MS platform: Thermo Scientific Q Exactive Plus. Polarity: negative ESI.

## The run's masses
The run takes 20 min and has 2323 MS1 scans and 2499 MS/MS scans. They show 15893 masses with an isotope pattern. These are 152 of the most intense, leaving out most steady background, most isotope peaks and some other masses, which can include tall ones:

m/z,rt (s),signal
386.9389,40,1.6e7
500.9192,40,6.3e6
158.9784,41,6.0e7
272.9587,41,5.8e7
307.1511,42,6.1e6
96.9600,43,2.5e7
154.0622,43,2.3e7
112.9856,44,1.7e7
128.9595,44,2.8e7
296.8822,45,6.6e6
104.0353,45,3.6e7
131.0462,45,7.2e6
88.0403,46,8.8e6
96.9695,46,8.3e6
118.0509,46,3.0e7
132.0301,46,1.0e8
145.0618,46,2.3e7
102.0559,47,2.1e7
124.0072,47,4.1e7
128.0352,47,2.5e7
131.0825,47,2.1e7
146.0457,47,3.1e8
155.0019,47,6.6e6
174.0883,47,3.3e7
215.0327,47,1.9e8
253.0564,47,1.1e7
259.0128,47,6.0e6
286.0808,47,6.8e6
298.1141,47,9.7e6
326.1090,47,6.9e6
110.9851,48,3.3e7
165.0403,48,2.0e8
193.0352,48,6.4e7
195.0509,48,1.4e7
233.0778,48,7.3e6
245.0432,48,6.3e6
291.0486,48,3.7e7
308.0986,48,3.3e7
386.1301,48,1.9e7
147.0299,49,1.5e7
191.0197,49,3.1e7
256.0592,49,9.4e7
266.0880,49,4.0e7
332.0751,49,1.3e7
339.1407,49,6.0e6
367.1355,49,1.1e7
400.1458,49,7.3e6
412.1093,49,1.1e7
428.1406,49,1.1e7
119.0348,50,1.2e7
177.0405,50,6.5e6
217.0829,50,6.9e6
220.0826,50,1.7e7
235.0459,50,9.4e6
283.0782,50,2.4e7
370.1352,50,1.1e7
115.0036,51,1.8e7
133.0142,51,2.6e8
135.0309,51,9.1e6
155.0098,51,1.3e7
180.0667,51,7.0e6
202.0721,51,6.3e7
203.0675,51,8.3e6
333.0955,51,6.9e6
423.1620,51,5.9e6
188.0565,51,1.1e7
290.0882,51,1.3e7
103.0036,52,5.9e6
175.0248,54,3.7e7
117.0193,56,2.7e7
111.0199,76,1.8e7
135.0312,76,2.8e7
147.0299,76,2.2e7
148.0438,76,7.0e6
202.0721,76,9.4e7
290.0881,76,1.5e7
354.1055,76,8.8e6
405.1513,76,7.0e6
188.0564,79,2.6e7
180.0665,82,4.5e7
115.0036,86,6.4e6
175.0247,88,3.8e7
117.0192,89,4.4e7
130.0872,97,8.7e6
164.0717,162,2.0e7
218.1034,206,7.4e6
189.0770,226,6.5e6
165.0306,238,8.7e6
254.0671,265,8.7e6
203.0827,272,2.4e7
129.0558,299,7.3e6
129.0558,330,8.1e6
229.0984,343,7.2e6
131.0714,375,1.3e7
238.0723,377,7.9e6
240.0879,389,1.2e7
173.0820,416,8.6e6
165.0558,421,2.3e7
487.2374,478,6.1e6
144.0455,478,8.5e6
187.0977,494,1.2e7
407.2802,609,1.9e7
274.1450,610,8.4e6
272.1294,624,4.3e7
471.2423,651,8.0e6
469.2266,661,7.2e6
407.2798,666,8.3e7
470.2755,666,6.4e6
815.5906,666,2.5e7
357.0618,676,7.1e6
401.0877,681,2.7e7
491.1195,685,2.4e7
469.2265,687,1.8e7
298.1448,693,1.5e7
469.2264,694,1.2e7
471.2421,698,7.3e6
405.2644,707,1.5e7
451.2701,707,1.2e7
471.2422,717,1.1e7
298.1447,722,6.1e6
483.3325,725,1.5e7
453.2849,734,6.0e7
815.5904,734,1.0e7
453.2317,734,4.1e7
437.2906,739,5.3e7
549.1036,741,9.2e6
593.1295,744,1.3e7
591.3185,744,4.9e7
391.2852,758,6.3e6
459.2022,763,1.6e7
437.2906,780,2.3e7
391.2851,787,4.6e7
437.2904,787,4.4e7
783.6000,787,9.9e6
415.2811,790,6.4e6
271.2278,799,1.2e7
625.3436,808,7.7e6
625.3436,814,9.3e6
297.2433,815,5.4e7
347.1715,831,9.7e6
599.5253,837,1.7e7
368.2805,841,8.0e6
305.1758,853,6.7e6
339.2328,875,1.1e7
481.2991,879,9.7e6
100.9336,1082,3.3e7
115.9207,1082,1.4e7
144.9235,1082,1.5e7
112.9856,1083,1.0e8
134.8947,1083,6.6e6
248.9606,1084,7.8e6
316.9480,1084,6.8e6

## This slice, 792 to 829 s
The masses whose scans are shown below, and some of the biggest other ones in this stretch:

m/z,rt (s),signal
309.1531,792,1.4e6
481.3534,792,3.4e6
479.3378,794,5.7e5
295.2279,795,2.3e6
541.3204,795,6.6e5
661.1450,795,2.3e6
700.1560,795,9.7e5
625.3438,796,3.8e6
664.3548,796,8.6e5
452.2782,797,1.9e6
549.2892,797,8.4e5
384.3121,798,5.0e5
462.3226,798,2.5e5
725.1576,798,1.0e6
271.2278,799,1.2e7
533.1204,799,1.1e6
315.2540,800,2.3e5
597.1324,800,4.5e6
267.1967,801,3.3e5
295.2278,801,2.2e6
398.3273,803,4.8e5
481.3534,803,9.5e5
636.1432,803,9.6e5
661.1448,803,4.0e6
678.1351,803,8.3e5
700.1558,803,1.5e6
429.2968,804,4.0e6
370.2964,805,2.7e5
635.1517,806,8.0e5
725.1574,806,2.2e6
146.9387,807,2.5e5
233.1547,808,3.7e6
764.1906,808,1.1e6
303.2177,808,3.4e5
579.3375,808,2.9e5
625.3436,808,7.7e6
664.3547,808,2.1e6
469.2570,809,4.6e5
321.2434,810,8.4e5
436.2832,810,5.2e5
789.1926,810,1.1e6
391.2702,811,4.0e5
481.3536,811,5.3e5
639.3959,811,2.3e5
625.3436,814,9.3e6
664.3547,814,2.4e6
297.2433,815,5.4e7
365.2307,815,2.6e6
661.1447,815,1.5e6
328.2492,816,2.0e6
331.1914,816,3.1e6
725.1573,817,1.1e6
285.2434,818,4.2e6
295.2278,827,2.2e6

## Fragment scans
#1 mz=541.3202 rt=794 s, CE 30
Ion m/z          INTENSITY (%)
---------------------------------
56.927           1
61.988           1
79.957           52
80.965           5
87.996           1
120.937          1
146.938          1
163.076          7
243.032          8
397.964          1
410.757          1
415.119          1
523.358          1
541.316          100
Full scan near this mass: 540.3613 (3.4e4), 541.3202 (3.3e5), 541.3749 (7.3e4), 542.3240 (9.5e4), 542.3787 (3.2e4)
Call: Tentative formulas, best first: C29H49O7S- 0.39.

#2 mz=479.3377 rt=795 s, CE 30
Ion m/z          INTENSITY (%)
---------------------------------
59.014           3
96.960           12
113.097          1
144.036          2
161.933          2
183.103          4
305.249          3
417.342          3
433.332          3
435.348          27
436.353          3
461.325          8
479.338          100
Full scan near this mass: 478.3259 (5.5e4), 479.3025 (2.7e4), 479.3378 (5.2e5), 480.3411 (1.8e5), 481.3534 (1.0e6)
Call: Composition C28H47O6-; not identified further.
Annotated peaks:
59.014 C2H3O2-
113.097 C7H13O-
183.103 C10H15O3-
305.249 C20H33O2-
433.332 C27H45O4- (loss of CH2O2)
435.348 C27H47O4- (loss of CO2)
461.325 C28H45O5- (loss of H2O)
479.338 precursor

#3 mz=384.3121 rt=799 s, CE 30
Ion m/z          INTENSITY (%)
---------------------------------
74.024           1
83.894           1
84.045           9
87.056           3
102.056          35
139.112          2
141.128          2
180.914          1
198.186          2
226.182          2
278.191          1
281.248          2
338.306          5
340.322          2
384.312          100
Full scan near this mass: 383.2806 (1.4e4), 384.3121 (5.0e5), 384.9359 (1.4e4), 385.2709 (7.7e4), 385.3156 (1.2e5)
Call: Composition C22H42NO4-; not identified further. Likely class: Fatty Acyls.
Annotated peaks:
84.045 C4H6NO-
102.056 C4H8NO2-
139.112 C9H15O-
141.128 C9H17O-
198.186 C12H24NO-
226.182 C13H24NO2-
281.248 C18H33O2-
338.306 C21H40NO2- (loss of CH2O2)
340.322 C21H42NO2- (loss of CO2)
384.312 precursor

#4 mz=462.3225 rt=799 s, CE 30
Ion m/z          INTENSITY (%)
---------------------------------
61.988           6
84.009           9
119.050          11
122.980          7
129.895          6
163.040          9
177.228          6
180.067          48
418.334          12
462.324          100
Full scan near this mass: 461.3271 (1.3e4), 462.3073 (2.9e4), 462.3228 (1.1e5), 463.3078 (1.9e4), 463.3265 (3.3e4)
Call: Composition C27H44NO5-; not identified further. Likely class: Carboxylic acids and derivatives.
Annotated peaks:
84.009 C3H2NO2-
119.050 C8H7O-
163.040 C9H7O3-
180.067 C9H10NO3-
418.334 C26H44NO3- (loss of CO2)
462.324 precursor

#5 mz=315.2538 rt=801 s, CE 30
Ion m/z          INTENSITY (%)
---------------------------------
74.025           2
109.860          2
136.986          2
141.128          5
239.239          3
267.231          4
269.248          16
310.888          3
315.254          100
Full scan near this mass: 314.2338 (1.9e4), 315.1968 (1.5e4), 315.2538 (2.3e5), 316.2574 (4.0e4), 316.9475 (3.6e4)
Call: Composition C18H35O4-; not identified further.
Annotated peaks:
141.128 C9H17O-
269.248 C17H33O2- (loss of CH2O2)
315.254 precursor

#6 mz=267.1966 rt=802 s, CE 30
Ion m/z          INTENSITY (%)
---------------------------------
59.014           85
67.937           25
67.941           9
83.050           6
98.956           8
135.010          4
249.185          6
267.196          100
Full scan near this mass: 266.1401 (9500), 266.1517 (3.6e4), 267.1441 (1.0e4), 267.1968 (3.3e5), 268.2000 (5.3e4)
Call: Composition C16H27O3-; not identified further.
Annotated peaks:
59.014 C2H3O2-
83.050 C5H7O-
249.185 C16H25O2- (loss of H2O)
267.196 precursor

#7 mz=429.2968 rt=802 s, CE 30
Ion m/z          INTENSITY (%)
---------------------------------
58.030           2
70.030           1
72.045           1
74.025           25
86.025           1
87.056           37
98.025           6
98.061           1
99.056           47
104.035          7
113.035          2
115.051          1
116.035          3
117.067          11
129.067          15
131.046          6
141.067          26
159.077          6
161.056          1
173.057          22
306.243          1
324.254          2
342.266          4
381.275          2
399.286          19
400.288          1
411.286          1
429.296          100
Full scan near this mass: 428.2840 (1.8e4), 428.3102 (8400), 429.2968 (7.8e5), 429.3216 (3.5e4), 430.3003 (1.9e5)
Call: Ion C22H41N2O6-, likely [M-H]- of C22H42N2O6; structure open. Likely class: Carboxylic acids and derivatives.
Annotated peaks:
58.030 C2H4NO-
74.025 C2H4NO2-
87.056 C3H7N2O-
98.025 C4H4NO2-
99.056 C4H7N2O-
104.035 C3H6NO3-
116.035 C4H6NO3-
117.067 C4H9N2O2-
129.067 C5H9N2O2-
131.046 C4H7N2O3-
141.067 C6H9N2O2-
159.077 C6H11N2O3-
173.057 C6H9N2O4-
324.254 C19H34NO3-
342.266 C19H36NO4- (loss of C3H5NO2)
381.275 C21H37N2O4- (loss of CH4O2)
399.286 C21H39N2O5- (loss of CH2O)
429.296 precursor
Candidates for C22H42N2O6 [M-H]-, with the chance of each:
N-3-hydroxy-13-methyl-hexadecanoyl glycyl-serine, CC(C)CCCCCCCCCCCC(O)CC(=O)NCC(=O)NC(CO)C(=O)O: 0.24
CCCCCCCCCCCCCCC(O)CC(=O)NCC(=O)NC(CO)C(=O)O (in silico): 0.08
something else: 0.68

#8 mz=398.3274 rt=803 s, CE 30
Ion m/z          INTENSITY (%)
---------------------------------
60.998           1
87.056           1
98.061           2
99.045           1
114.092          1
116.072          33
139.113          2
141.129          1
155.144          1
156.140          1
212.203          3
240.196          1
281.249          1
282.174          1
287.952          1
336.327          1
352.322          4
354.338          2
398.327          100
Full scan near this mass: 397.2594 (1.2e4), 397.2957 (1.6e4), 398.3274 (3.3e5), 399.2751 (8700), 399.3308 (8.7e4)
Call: Composition C23H44NO4-; not identified further. Likely class: Carboxylic acids and derivatives.
Annotated peaks:
98.061 C5H8NO-
116.072 C5H10NO2-
139.113 C9H15O-
141.129 C9H17O-
352.322 C22H42NO2- (loss of CH2O2)
354.338 C22H44NO2- (loss of CO2)
398.327 precursor

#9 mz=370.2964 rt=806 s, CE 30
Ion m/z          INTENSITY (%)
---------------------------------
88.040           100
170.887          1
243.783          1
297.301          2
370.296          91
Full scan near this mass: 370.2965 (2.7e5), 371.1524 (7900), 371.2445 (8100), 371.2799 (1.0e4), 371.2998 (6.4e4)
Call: Ion C21H40NO4-, likely [M-H]- of C21H41NO4; structure open.
Annotated peaks:
88.040 C3H6NO2-
370.296 precursor
Candidates for C21H41NO4 [M-H]-, with the chance of each:
2-(12-hydroxyoctadecanoylamino)propanoic acid, CCCCCCC(O)CCCCCCCCCCC(=O)NC(C)C(=O)O: 0.43
something else: 0.57

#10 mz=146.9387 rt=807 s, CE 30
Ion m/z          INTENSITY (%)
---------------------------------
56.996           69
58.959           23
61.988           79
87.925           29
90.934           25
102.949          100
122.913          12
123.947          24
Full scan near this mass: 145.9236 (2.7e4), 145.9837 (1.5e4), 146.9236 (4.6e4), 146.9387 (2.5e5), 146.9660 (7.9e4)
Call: Likely inorganic or metal-containing ion.

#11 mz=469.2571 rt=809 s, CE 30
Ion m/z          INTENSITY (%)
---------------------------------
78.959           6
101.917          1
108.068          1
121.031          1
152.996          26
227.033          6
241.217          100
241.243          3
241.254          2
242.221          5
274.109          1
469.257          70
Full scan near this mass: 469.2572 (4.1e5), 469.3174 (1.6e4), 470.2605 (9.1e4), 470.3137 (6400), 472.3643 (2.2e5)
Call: LPG 15:0, C21H43O9P, [M-H]-; lysophosphatidylglycerol by its class-specific fragments.
Annotated peaks:
78.959 O3P-
152.996 C3H6O5P-
227.033 C6H12O7P-
241.217 C15H29O2-
469.257 precursor

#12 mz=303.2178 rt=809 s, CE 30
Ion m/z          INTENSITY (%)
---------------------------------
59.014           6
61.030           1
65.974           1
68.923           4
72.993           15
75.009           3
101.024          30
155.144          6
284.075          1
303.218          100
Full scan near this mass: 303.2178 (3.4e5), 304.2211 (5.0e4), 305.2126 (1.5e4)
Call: Ion C16H31O5-, likely [M-H]- of C16H32O5; structure open. Likely class: Carboxylic acids and derivatives.
Annotated peaks:
59.014 C2H3O2-
61.030 C2H5O2-
72.993 C2HO3-
75.009 C2H3O3-
101.024 C4H5O3-
155.144 C10H19O-
303.218 precursor
Candidates for C16H32O5 [M-H]-, with the chance of each:
2-[2-(2-decoxyethoxy)ethoxy]acetic acid, CCCCCCCCCCOCCOCCOCC(=O)O (in silico): 0.19
2-(1-decoxy-3-methoxypropan-2-yl)oxyacetic acid, CCCCCCCCCCOCC(COC)OCC(=O)O: 0.03
CCCCCC(CCC)COCCOCCOCC(=O)O (in silico): 0.03
something else: 0.75

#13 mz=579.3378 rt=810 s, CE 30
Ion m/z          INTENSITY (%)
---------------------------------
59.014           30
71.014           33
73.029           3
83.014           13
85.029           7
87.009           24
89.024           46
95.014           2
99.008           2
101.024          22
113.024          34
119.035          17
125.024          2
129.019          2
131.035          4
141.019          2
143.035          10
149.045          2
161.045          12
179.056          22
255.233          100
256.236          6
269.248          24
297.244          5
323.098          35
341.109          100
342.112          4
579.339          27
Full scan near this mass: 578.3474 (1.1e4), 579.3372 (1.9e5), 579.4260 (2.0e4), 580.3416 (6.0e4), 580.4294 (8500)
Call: Composition C28H51O12-; not identified further.
Annotated peaks:
59.014 C2H3O2-
71.014 C3H3O2-
83.014 C4H3O2-
85.029 C4H5O2-
87.009 C3H3O3-
89.024 C3H5O3-
101.024 C4H5O3-
113.024 C5H5O3-
119.035 C4H7O4-
143.035 C6H7O4-
161.045 C6H9O5-
179.056 C6H11O6-
255.233 C16H31O2-
269.248 C17H33O2-
297.244 C18H33O3-
323.098 C12H19O10-
341.109 C12H21O11-
579.339 precursor

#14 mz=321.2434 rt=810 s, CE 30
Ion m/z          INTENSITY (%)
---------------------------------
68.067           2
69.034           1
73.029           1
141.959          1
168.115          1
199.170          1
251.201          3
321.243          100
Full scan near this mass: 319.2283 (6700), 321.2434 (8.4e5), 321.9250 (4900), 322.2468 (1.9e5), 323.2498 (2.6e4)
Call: Composition C20H33O3-; not identified further.
Annotated peaks:
69.034 C4H5O-
73.029 C3H5O2-
199.170 C12H23O2-
251.201 C16H27O2- (loss of C4H6O)
321.243 precursor

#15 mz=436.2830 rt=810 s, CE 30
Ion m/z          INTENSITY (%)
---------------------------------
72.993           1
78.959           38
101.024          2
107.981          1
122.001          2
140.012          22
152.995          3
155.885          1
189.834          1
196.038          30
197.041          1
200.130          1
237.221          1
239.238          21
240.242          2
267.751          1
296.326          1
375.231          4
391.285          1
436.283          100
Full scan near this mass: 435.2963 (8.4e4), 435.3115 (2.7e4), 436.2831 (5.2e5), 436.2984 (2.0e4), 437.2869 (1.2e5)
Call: Composition C21H43NO6P-; not identified further. Likely class: Glycerophospholipids.
Annotated peaks:
78.959 O3P-
122.001 C2H5NO3P-
140.012 C2H7NO4P-
152.995 C3H6O5P-
196.038 C5H11NO5P-
239.238 C16H31O-
375.231 C19H36O5P- (loss of C2H7NO)
436.283 precursor

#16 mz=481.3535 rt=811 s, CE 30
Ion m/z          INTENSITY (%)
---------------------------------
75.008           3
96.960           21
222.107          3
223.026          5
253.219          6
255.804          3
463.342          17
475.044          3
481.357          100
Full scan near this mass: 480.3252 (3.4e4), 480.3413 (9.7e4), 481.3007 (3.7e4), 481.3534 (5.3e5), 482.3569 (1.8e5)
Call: Precursor loses H2O to 463.342.

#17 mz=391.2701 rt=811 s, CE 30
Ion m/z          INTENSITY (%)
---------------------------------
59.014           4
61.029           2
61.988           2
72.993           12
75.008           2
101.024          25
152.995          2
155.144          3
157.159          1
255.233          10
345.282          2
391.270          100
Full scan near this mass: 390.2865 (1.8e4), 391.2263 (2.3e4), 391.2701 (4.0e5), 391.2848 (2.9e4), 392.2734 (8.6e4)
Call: Composition C20H39O7-; not identified further. Likely class: Carboxylic acids and derivatives.
Annotated peaks:
59.014 C2H3O2-
61.029 C2H5O2-
72.993 C2HO3-
75.008 C2H3O3-
101.024 C4H5O3-
155.144 C10H19O-
157.159 C10H21O-
255.233 C16H31O2-
391.270 precursor

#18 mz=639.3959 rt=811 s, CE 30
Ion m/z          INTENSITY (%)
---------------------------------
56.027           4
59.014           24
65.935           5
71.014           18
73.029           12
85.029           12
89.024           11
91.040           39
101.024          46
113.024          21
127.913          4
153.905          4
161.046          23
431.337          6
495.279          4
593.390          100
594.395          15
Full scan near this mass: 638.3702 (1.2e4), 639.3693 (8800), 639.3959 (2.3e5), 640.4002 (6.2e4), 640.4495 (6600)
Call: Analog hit: a known compound | CCCCCCCCCCCCOC1OC(CO)C(OC2OC(CO)C(O)C(O)C2O)C(O)C1O | [M+HCOO]- | delta +84.0939 | +C6H12. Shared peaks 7, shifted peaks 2. Likely C30H58O11, observed as [M+HCOO]-. The link is tentative.
Annotated peaks:
59.014 C2H3O2-
71.014 C3H3O2-
73.029 C3H5O2-
85.029 C4H5O2-
89.024 C3H5O3-
101.024 C4H5O3-
113.024 C5H5O3-
431.337 C24H47O6-
593.390 C30H57O11- (loss of CH2O2)

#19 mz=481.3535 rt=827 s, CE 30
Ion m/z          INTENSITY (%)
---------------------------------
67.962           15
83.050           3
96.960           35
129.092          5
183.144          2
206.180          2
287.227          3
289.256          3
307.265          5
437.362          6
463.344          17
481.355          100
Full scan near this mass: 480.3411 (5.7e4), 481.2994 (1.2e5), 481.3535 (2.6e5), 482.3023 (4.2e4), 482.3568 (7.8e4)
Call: Best ion formula, uncertain: C28H49O6-.

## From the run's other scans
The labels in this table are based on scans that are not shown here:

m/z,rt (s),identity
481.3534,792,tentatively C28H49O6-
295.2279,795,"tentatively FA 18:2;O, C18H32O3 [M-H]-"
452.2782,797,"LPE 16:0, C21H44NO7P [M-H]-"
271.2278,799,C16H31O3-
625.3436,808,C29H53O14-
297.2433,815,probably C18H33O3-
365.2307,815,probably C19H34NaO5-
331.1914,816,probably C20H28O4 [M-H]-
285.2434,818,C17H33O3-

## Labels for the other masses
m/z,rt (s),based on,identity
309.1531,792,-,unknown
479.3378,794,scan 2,C28H47O6-
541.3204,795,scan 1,unknown
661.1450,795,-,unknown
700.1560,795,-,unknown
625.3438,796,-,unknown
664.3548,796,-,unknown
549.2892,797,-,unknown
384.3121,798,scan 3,C22H42NO4-
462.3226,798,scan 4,C27H44NO5-
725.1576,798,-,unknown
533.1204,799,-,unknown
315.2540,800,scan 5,C18H35O4-
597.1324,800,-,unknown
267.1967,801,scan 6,C16H27O3-
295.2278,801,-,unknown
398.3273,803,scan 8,C23H44NO4-
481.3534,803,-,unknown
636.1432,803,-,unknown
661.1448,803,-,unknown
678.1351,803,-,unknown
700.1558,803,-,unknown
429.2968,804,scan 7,probably C22H42N2O6 [M-H]-
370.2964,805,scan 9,probably C21H41NO4 [M-H]-
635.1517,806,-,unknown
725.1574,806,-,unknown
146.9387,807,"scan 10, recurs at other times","probably an inorganic or metal-containing ion (perhaps background, or a peak's tail)"
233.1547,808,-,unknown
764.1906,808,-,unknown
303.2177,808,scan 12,probably C16H32O5 [M-H]-
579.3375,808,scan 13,C28H51O12-
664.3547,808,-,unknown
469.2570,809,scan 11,"LPG 15:0, C21H43O9P [M-H]-"
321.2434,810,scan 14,C20H33O3-
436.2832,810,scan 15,C21H43NO6P-
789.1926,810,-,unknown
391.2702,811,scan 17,C20H39O7-
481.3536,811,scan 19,tentatively C28H49O6-
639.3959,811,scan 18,probably C30H58O11 [M+HCOO]-
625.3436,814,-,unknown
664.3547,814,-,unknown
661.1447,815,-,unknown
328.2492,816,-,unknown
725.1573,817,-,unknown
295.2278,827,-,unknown